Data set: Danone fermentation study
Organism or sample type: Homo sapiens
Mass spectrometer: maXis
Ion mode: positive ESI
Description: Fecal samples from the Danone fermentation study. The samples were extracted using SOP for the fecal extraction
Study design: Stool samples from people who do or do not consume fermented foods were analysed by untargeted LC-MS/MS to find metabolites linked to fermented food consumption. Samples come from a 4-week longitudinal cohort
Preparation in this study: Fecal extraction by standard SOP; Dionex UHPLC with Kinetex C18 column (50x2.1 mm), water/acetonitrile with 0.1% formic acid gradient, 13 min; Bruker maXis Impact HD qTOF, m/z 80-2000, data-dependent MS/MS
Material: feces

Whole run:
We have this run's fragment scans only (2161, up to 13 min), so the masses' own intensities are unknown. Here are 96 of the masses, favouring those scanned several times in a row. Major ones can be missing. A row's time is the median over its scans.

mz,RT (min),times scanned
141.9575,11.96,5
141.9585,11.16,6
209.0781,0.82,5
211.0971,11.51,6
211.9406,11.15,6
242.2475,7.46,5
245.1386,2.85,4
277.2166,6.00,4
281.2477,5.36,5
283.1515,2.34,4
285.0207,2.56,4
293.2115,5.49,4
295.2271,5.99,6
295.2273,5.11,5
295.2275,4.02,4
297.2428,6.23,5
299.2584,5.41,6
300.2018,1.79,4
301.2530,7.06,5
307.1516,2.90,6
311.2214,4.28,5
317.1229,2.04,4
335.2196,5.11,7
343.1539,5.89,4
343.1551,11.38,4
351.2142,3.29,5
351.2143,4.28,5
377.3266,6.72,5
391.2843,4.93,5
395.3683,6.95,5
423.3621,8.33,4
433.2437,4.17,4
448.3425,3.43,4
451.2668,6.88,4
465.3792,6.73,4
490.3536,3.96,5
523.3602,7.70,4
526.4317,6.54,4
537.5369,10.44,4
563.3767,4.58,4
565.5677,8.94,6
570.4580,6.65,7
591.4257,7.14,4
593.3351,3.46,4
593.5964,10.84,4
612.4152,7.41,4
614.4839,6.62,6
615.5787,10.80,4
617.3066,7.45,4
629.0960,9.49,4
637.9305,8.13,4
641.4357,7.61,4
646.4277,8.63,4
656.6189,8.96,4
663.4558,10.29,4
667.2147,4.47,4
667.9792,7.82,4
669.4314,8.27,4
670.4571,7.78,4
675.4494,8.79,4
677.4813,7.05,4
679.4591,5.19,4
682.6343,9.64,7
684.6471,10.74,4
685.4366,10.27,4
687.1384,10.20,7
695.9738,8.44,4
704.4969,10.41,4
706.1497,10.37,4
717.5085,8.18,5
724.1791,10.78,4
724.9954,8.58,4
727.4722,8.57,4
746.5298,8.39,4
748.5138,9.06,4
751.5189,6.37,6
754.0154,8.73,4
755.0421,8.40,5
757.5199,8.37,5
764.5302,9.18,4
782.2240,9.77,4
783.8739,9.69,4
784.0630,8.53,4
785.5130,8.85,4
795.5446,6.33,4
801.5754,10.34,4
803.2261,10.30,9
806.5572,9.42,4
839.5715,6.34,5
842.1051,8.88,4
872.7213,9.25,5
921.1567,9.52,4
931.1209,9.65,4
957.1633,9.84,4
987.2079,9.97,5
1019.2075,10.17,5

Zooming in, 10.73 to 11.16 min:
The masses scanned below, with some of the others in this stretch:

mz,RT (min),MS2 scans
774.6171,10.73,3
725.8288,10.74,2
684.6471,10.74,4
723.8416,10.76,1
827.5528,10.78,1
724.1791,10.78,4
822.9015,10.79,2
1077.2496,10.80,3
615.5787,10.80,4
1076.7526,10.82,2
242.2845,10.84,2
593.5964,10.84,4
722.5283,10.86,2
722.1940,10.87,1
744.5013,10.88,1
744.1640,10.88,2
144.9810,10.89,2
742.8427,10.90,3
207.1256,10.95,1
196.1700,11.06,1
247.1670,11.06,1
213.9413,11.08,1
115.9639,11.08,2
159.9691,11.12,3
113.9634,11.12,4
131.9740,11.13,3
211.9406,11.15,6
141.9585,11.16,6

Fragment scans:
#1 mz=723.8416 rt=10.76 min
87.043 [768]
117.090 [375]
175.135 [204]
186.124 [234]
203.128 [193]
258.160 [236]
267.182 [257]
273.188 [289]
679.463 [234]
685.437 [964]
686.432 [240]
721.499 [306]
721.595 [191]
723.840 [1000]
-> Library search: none. No formula scored well. By mass alone: 87.043 C4H7O2+.

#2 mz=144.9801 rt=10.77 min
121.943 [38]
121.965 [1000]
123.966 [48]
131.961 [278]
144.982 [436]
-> Likely inorganic or metal-containing ion. Confidence 0.80.

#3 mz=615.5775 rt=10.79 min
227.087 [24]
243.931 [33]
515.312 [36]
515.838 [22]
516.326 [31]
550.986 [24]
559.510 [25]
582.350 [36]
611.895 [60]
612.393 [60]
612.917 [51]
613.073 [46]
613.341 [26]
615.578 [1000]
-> Ion formula probably C38H76N2NaO2+. This ion alone may not settle the call.

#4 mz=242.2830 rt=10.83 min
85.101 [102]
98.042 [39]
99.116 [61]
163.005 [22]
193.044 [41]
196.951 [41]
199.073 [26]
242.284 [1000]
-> Ion formula probably C16H36N+. This scan alone may not settle the call.

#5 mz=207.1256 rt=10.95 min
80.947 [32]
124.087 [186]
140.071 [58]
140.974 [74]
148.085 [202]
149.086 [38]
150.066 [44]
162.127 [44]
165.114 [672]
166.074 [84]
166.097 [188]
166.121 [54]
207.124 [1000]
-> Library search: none. No formula scored well. By mass alone: 162.127 C11H16N+, 140.071 C7H10NO2+, 124.087 C6H10N3+.

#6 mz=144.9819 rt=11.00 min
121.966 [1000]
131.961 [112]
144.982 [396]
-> Likely inorganic or metal-containing ion. Confidence 0.80.

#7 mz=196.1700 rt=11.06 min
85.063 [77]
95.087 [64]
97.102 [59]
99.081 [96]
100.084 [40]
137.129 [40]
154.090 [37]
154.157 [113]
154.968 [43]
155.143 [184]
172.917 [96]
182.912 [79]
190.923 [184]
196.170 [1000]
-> Ion formula probably C12H22NO+.

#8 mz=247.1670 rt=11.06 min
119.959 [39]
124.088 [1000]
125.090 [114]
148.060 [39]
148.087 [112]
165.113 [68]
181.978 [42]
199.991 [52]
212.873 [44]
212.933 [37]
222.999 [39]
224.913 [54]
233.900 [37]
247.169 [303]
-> The ion is C12H19N6+. This scan alone may not settle the call.

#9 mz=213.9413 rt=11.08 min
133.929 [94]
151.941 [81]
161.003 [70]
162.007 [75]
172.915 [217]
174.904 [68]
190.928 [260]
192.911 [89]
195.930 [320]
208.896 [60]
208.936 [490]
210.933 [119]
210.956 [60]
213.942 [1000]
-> Likely inorganic or metal-containing ion. Confidence 0.80.

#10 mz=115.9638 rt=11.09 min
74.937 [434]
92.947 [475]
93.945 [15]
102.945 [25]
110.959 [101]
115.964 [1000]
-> Likely inorganic or metal-containing ion. Confidence 0.80.

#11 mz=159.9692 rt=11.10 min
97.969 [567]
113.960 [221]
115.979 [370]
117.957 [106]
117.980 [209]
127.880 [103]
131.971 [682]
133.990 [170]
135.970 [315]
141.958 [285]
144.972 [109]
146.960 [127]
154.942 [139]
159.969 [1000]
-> Likely inorganic or metal-containing ion. Confidence 0.80.

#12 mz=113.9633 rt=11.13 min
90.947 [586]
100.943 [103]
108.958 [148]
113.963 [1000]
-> Probably not a sample metabolite as such: iron adduct ion, FeC2H4NO+. This scan alone may not settle the call. Confidence 0.94.

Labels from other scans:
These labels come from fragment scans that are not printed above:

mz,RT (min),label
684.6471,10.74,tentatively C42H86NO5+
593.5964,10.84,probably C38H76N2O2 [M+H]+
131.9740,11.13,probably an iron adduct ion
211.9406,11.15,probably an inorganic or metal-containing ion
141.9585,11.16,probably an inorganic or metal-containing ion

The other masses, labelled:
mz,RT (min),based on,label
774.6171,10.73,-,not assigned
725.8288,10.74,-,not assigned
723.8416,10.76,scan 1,not assigned
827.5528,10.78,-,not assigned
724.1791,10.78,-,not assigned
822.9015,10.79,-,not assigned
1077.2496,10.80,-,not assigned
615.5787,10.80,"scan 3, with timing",probably [M+Na]+ of the molecule that gives 593.5964 (C38H76N2O2)
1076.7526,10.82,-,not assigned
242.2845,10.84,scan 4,tentatively C16H36N+
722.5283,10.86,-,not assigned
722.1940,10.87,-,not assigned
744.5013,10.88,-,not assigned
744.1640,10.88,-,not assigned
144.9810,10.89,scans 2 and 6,probably an inorganic or metal-containing ion
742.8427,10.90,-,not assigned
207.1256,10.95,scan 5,not assigned
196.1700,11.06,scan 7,tentatively C12H22NO+
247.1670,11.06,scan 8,probably C12H19N6+
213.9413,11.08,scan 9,probably an inorganic or metal-containing ion
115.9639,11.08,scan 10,probably an inorganic or metal-containing ion
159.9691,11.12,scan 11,probably an inorganic or metal-containing ion
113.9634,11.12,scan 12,probably an iron adduct ion

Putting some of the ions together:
- At 10.84 min, 2 masses probably come from one molecule, C38H76N2O2: 593.5964 [M+H]+ and 615.5787 [M+Na]+.